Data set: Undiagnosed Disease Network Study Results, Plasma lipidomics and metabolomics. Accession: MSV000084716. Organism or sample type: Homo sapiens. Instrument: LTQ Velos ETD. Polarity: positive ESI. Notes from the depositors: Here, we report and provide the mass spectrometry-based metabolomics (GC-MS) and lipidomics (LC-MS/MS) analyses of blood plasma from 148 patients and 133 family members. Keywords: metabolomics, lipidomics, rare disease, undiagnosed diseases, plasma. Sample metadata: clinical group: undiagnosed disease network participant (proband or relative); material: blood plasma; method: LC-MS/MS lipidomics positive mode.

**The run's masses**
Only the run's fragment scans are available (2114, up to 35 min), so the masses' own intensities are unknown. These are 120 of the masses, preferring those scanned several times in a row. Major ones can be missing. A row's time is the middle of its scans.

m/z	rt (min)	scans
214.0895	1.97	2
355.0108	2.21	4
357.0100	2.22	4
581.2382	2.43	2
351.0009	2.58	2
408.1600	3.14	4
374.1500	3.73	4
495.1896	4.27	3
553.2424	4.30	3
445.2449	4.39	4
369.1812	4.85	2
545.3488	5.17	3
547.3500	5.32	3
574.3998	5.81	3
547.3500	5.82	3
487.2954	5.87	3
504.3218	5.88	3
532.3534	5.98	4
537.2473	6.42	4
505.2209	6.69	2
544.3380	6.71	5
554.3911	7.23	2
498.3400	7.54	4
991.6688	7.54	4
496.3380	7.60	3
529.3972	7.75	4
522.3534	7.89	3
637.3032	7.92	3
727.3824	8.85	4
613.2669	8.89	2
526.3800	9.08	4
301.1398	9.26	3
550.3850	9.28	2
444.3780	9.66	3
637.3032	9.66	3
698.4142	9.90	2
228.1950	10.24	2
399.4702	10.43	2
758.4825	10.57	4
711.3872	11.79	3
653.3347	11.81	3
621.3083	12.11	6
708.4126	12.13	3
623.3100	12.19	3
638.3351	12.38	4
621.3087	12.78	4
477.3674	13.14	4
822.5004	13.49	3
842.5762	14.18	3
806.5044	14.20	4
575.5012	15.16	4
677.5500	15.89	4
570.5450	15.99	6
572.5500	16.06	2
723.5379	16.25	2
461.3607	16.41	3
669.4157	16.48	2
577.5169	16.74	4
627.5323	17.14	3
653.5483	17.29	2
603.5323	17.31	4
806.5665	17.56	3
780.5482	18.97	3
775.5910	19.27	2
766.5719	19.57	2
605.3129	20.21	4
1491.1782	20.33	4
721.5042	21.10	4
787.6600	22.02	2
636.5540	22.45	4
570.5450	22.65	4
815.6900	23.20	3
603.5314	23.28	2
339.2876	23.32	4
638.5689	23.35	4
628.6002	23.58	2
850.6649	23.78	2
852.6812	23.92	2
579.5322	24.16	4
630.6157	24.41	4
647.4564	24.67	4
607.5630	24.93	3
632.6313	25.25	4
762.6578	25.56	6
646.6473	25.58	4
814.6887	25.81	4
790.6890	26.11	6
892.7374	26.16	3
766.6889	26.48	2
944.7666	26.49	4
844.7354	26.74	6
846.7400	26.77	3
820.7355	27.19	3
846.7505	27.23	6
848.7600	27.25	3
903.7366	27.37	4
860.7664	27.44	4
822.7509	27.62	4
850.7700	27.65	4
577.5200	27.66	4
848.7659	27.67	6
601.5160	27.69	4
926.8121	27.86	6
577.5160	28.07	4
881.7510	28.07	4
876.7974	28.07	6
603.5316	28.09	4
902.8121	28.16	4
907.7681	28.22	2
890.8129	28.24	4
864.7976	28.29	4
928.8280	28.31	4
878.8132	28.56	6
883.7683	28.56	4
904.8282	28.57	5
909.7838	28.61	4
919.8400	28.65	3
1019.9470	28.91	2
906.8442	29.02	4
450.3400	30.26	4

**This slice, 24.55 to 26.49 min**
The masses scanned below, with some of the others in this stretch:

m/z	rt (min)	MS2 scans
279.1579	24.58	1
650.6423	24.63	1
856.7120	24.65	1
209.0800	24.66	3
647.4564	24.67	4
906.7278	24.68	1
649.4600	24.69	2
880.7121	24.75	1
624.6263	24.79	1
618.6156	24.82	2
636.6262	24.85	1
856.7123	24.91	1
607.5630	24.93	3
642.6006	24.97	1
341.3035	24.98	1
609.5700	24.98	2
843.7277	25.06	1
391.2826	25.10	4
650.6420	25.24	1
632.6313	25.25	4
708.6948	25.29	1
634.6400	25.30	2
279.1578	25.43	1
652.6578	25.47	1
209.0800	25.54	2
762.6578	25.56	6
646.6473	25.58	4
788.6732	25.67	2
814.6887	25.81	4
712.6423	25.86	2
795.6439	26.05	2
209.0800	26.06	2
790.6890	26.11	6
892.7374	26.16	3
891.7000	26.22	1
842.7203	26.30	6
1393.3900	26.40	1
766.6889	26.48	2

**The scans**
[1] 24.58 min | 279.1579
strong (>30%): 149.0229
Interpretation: Ion C16H23O4+, likely [M+H]+ of C16H22O4; structure open. Estimated probability 0.92.
Fragment ions:
  149.0229: C8H5O3+
Structure candidates for C16H22O4 [M+H]+, most likely first:
  Diisobutyl phthalate, CC(C)COC(=O)c1ccccc1C(=O)OCC(C)C (0.22)
  Dibutyl phthalate, CCCCOC(=O)c1ccccc1C(=O)OCCCC (0.06)
  Octyl hydrogen phthalate, CCCCCCCCOC(=O)c1ccccc1C(=O)O (0.05)
  none of these (0.67)

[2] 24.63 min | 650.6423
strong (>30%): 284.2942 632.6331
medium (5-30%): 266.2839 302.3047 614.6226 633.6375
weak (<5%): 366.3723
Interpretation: Tentatively the lipid Cer 42:1;O2 (C42H83NO3, [M+H]+). Estimated probability 0.67.
Fragment ions:
  632.6331: C42H82NO2+
  614.6226: C42H80NO+
  302.3047: C18H40NO2+
  284.2942: C18H38NO+
  266.2839: C18H36N+

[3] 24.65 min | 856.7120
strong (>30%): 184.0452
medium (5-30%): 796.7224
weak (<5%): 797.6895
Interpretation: Ion formula probably C50H99NO7P+. This scan alone may not settle the call.

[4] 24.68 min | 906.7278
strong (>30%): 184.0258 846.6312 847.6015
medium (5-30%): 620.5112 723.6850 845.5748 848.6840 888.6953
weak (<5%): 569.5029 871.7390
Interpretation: Ion formula probably C54H101NO7P+. This scan alone may not settle the call.

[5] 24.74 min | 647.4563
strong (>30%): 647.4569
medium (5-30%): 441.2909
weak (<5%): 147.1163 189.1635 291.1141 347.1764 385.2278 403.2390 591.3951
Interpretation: Ion C42H64O3P+, likely [M+H]+ of C42H63O3P; structure open. Estimated probability 0.96. Class: Benzene and substituted derivatives.
Fragment ions:
  647.4569: precursor
  591.3951: C38H56O3P+
  403.2390: C24H36O3P+
  347.1764: C20H28O3P+
  291.1141: C16H20O3P+
  189.1635: C14H21+
  147.1163: C11H15+
Structure candidates for C42H63O3P [M+H]+, most likely first:
  Irgafos 168, CC(C)(C)c1ccc(OP(Oc2ccc(C(C)(C)C)cc2C(C)(C)C)Oc2ccc(C(C)(C)C)cc2C(C)(C)C)c(C(C)(C)C)c1 (0.42)
  tris(3,5-ditert-butylphenyl) phosphite, CC(C)(C)c1cc(OP(Oc2cc(C(C)(C)C)cc(C(C)(C)C)c2)Oc2cc(C(C)(C)C)cc(C(C)(C)C)c2)cc(C(C)(C)C)c1 (0.03)
  none of these (0.55)

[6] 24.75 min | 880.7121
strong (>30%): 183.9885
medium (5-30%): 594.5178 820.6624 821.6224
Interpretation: Ion formula probably C52H99NO7P+.

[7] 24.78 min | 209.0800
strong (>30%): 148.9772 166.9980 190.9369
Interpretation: Ion formula probably C11H13O4+. Some main peaks are unassigned, so the spectrum may be mixed.

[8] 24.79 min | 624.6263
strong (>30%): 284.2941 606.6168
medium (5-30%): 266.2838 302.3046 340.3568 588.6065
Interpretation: Lipid Cer 40:0;O2 (C40H81NO3, [M+H]+), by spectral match. Only the total of carbons and double bonds is known.
Fragment ions:
  606.6168: C40H80NO2+
  588.6065: C40H78NO+
  340.3568: C22H46NO+
  302.3046: C18H40NO2+
  284.2941: C18H38NO+
  266.2838: C18H36N+

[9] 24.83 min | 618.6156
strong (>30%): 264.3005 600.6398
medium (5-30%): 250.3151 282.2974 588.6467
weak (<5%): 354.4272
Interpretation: Ion formula probably C41H80NO2+. This scan alone may not settle the call. Some main peaks are unassigned, so the spectrum may be mixed.

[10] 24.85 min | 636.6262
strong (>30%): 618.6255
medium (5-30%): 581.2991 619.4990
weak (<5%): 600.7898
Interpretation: Ion formula probably C41H82NO3+. Some main peaks are unassigned, so the spectrum may be mixed.

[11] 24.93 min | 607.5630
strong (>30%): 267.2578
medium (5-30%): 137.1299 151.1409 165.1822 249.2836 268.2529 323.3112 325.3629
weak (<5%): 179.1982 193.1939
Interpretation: Composition C39H75O4+; not identified further. This scan alone may not settle the call.

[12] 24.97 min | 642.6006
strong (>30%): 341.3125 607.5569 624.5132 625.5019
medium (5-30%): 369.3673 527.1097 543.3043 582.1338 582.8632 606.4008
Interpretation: Ion formula probably C39H80NO5+.

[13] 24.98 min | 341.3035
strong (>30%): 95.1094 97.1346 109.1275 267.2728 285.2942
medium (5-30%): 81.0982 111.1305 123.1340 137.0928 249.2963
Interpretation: Ion formula probably C21H41O3+. This scan alone may not settle the call. Some main peaks are unassigned, so the spectrum may be mixed.

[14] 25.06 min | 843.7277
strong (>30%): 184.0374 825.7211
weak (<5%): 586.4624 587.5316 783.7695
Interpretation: Ion formula probably C49H100N2O6P+. This scan alone may not settle the call. Estimated probability 0.82.
Fragment ions:
  825.7211: C49H98N2O5P+
  184.0374: C4H11NO5P+

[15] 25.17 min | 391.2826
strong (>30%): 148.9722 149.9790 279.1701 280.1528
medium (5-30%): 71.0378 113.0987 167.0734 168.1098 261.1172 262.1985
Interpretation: Composition C24H39O4+; not identified further. This scan alone may not settle the call. Some main peaks are unassigned, so the spectrum may be mixed.

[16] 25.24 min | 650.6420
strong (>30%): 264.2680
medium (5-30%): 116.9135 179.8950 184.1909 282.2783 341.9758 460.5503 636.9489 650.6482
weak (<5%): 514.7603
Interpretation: Level 3: Cer 18:1;O2/24:0 | C42H83NO3 | [M+H]+. Double-bond positions are not determined.
Fragment ions:
  650.6482: precursor
  282.2783: C18H36NO+
  264.2680: C18H34N+

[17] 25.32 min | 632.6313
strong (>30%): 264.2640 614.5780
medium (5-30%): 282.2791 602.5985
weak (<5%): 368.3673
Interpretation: Ion formula probably C42H82NO2+. Some main peaks are unassigned, so the spectrum may be mixed.

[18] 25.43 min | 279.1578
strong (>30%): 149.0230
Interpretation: Ion C16H23O4+, likely [M+H]+ of C16H22O4; structure open. Estimated probability 0.91.
Fragment ions:
  149.0230: C8H5O3+
Structure candidates for C16H22O4 [M+H]+, most likely first:
  Diisobutyl phthalate, CC(C)COC(=O)c1ccccc1C(=O)OCC(C)C (0.29)
  Dibutyl phthalate, CCCCOC(=O)c1ccccc1C(=O)OCCCC (0.08)
  Octyl hydrogen phthalate, CCCCCCCCOC(=O)c1ccccc1C(=O)O (0.07)
  none of these (0.56)

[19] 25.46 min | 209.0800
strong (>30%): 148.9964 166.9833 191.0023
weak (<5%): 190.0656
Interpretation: Ion formula probably C11H13O4+. Some main peaks are unassigned, so the spectrum may be mixed.

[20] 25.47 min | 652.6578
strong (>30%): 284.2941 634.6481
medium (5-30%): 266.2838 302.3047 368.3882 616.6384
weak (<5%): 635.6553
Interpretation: [M+H]+ of Cer 42:0;O2, C42H85NO3; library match, given at the level the spectrum supports. Only the total of carbons and double bonds is known.
Fragment ions:
  634.6481: C42H84NO2+
  616.6384: C42H82NO+
  368.3882: C24H50NO+
  302.3047: C18H40NO2+
  284.2941: C18H38NO+
  266.2838: C18H36N+

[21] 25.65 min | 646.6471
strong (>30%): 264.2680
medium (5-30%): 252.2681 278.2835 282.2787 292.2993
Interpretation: Level 3: Cer 18:1;O2/25:0 | C43H85NO3 | [M+H-H2O]+. Double-bond positions are not determined.
Fragment ions:
  292.2993: C20H38N+
  282.2787: C18H36NO+
  278.2835: C19H36N+
  264.2680: C18H34N+
  252.2681: C17H34N+

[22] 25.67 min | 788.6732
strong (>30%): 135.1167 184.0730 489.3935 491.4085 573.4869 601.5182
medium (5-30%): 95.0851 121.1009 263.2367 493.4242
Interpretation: [M+NH4]+ of TG 46:4, C49H86O6 (rule-based lipid annotation).
Fragment ions:
  601.5182: C39H69O4+
  573.4869: C37H65O4+
  493.4242: C31H57O4+
  491.4085: C31H55O4+
  489.3935: C31H53O4+
  263.2367: C18H31O+
  135.1167: C10H15+
  121.1009: C9H13+
  95.0851: C7H11+

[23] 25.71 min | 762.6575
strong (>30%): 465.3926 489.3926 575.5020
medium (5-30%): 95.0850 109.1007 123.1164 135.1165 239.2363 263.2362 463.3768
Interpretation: triacylglycerol; TG 44:3; C47H84O6; [M+NH4]+.
Fragment ions:
  575.5020: C37H67O4+
  489.3926: C31H53O4+
  465.3926: C29H53O4+
  463.3768: C29H51O4+
  263.2362: C18H31O+
  239.2363: C16H31O+
  135.1165: C10H15+
  123.1164: C9H15+
  109.1007: C8H13+
  95.0850: C7H11+

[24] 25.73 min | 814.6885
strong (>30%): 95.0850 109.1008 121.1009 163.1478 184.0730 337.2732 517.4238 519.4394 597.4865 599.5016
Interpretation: Lipid: TG 48:5 (C51H88O6, [M+NH4]+).
Fragment ions:
  599.5016: C39H67O4+
  597.4865: C39H65O4+
  519.4394: C33H59O4+
  517.4238: C33H57O4+
  337.2732: C21H37O3+
  163.1478: C12H19+
  121.1009: C9H13+
  109.1008: C8H13+
  95.0850: C7H11+

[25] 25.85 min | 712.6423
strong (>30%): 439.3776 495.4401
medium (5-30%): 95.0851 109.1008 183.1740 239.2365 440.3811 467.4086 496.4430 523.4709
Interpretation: Level 3: TG 40:0 | C43H82O6 | [M+NH4]+. Sum composition; the individual chains are not resolved.
Fragment ions:
  523.4709: C33H63O4+
  495.4401: C31H59O4+
  467.4086: C29H55O4+
  439.3776: C27H51O4+
  239.2365: C16H31O+
  183.1740: C12H23O+
  109.1008: C8H13+
  95.0851: C7H11+

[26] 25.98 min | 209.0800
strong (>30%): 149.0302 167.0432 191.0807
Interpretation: Ion formula probably C11H13O4+. This scan alone may not settle the call. Some main peaks are unassigned, so the spectrum may be mixed.

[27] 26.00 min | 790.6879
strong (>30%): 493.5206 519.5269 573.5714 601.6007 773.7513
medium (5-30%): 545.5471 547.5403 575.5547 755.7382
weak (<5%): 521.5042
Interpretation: Composition C49H92NO6+; not identified further. This scan alone may not settle the call.

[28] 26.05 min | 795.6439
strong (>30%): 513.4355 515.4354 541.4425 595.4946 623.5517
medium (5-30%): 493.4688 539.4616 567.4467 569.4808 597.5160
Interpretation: Composition C49H88NaO6+; not identified further. This scan alone may not settle the call.

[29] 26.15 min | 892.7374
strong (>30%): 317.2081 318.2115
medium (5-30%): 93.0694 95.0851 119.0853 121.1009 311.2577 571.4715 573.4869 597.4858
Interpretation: Level 3: TG 54:8 | C57H94O6 | [M+NH4]+.
Fragment ions:
  597.4858: C39H65O4+
  573.4869: C37H65O4+
  571.4715: C37H63O4+
  311.2577: C19H35O3+
  121.1009: C9H13+
  119.0853: C9H11+
  95.0851: C7H11+
  93.0694: C7H9+

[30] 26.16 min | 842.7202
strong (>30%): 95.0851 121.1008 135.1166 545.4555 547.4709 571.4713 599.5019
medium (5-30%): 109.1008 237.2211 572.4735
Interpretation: Level 3: TG 50:5 | C53H92O6 | [M+NH4]+. Only the total of carbons and double bonds is known.
Fragment ions:
  599.5019: C39H67O4+
  571.4713: C37H63O4+
  547.4709: C35H63O4+
  545.4555: C35H61O4+
  237.2211: C16H29O+
  135.1166: C10H15+
  121.1008: C9H13+
  109.1008: C8H13+
  95.0851: C7H11+

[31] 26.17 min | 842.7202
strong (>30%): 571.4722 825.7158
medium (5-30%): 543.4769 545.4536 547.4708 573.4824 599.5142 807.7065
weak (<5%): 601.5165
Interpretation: Composition C53H96NO6+; not identified further. Estimated probability 0.97.
Fragment ions:
  825.7158: C53H95NO5+•
  807.7065: C53H93NO4+•
  571.4722: C37H63O4+
  547.4708: C35H63O4+
  545.4536: C35H61O4+
  543.4769: C36H63O3+

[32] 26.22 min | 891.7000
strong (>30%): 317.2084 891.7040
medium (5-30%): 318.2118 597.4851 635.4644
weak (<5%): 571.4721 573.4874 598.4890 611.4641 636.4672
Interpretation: Ion formula probably C55H96NaO7+.
Fragment ions:
  891.7040: precursor
  635.4644: C39H64NaO5+
  573.4874: C37H65O4+
  571.4721: C37H63O4+
  317.2084: C18H30NaO3+

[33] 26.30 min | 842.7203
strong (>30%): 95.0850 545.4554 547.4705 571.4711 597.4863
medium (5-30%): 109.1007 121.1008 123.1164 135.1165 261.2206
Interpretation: triacylglycerol; TG 50:5; C53H92O6; [M+NH4]+. Sum composition; the individual chains are not resolved.
Fragment ions:
  597.4863: C39H65O4+
  571.4711: C37H63O4+
  547.4705: C35H63O4+
  545.4554: C35H61O4+
  261.2206: C18H29O+
  135.1165: C10H15+
  123.1164: C9H15+
  121.1008: C9H13+
  109.1007: C8H13+
  95.0850: C7H11+

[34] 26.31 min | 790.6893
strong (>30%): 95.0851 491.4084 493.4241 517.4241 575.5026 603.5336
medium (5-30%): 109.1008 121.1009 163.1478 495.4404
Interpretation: Level 3: TG 46:3 | C49H88O6 | [M+NH4]+.
Fragment ions:
  603.5336: C39H71O4+
  575.5026: C37H67O4+
  517.4241: C33H57O4+
  495.4404: C31H59O4+
  493.4241: C31H57O4+
  491.4084: C31H55O4+
  163.1478: C12H19+
  121.1009: C9H13+
  109.1008: C8H13+
  95.0851: C7H11+

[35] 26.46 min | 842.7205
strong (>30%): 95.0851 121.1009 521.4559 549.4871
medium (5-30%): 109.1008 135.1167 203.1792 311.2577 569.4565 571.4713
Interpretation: Lipid: TG 50:5 (C53H92O6, [M+NH4]+).
Fragment ions:
  571.4713: C37H63O4+
  569.4565: C37H61O4+
  549.4871: C35H65O4+
  521.4559: C33H61O4+
  311.2577: C19H35O3+
  203.1792: C15H23+
  135.1167: C10H15+
  121.1009: C9H13+
  109.1008: C8H13+
  95.0851: C7H11+

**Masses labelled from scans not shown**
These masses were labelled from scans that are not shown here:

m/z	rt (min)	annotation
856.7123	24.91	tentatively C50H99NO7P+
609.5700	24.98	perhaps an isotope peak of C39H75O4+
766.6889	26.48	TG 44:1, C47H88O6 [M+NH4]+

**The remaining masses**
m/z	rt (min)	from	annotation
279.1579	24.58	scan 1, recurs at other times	probably C16H22O4 [M+H]+ (perhaps background, or a peak's tail)
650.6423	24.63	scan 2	tentatively Cer 42:1;O2, C42H83NO3 [M+H]+
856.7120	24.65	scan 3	tentatively C50H99NO7P+
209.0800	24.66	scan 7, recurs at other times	tentatively C11H13O4+ (the spectrum may be mixed) (perhaps background, or a peak's tail)
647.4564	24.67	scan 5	probably C42H63O3P [M+H]+
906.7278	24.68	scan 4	tentatively C54H101NO7P+
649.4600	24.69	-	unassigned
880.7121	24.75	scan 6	tentatively C52H99NO7P+
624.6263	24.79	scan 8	putatively Cer 40:0;O2, C40H81NO3 [M+H]+
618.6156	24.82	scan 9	tentatively C41H80NO2+ (the spectrum may be mixed)
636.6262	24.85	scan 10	tentatively C41H82NO3+ (the spectrum may be mixed)
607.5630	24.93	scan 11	probably C39H75O4+
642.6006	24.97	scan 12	tentatively C39H80NO5+
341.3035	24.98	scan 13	tentatively C21H41O3+ (the spectrum may be mixed)
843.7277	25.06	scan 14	tentatively C49H100N2O6P+
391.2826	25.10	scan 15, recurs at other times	probably C24H39O4+ (the spectrum may be mixed) (perhaps background, or a peak's tail)
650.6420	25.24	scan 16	Cer 18:1;O2/24:0, C42H83NO3 [M+H]+
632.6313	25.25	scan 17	tentatively C42H82NO2+ (the spectrum may be mixed)
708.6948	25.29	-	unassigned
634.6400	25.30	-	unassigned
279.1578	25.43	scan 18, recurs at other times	probably C16H22O4 [M+H]+ (perhaps background, or a peak's tail)
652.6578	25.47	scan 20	putatively Cer 42:0;O2, C42H85NO3 [M+H]+
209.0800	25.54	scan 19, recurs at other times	tentatively C11H13O4+ (the spectrum may be mixed) (perhaps background, or a peak's tail)
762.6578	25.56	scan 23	TG 44:3, C47H84O6 [M+NH4]+
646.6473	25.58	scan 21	Cer 18:1;O2/25:0, C43H85NO3 [M+H-H2O]+
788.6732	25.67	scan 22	TG 46:4, C49H86O6 [M+NH4]+
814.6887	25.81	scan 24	TG 48:5, C51H88O6 [M+NH4]+
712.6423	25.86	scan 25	TG 40:0, C43H82O6 [M+NH4]+
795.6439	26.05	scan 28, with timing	probably [M+Na]+ of the molecule that gives 790.6890 (TG 46:3)
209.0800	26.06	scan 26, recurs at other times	tentatively C11H13O4+ (the spectrum may be mixed) (perhaps background, or a peak's tail)
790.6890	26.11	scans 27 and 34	TG 46:3, C49H88O6 [M+NH4]+
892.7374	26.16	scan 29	TG 54:8, C57H94O6 [M+NH4]+
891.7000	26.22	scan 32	tentatively C55H96NaO7+
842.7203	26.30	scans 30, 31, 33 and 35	TG 50:5, C53H92O6 [M+NH4]+
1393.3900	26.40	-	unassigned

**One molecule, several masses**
- At 26.11 min, 2 masses probably come from one molecule, TG 46:3 (C49H88O6): 790.6890 [M+NH4]+ and 795.6439 [M+Na]+.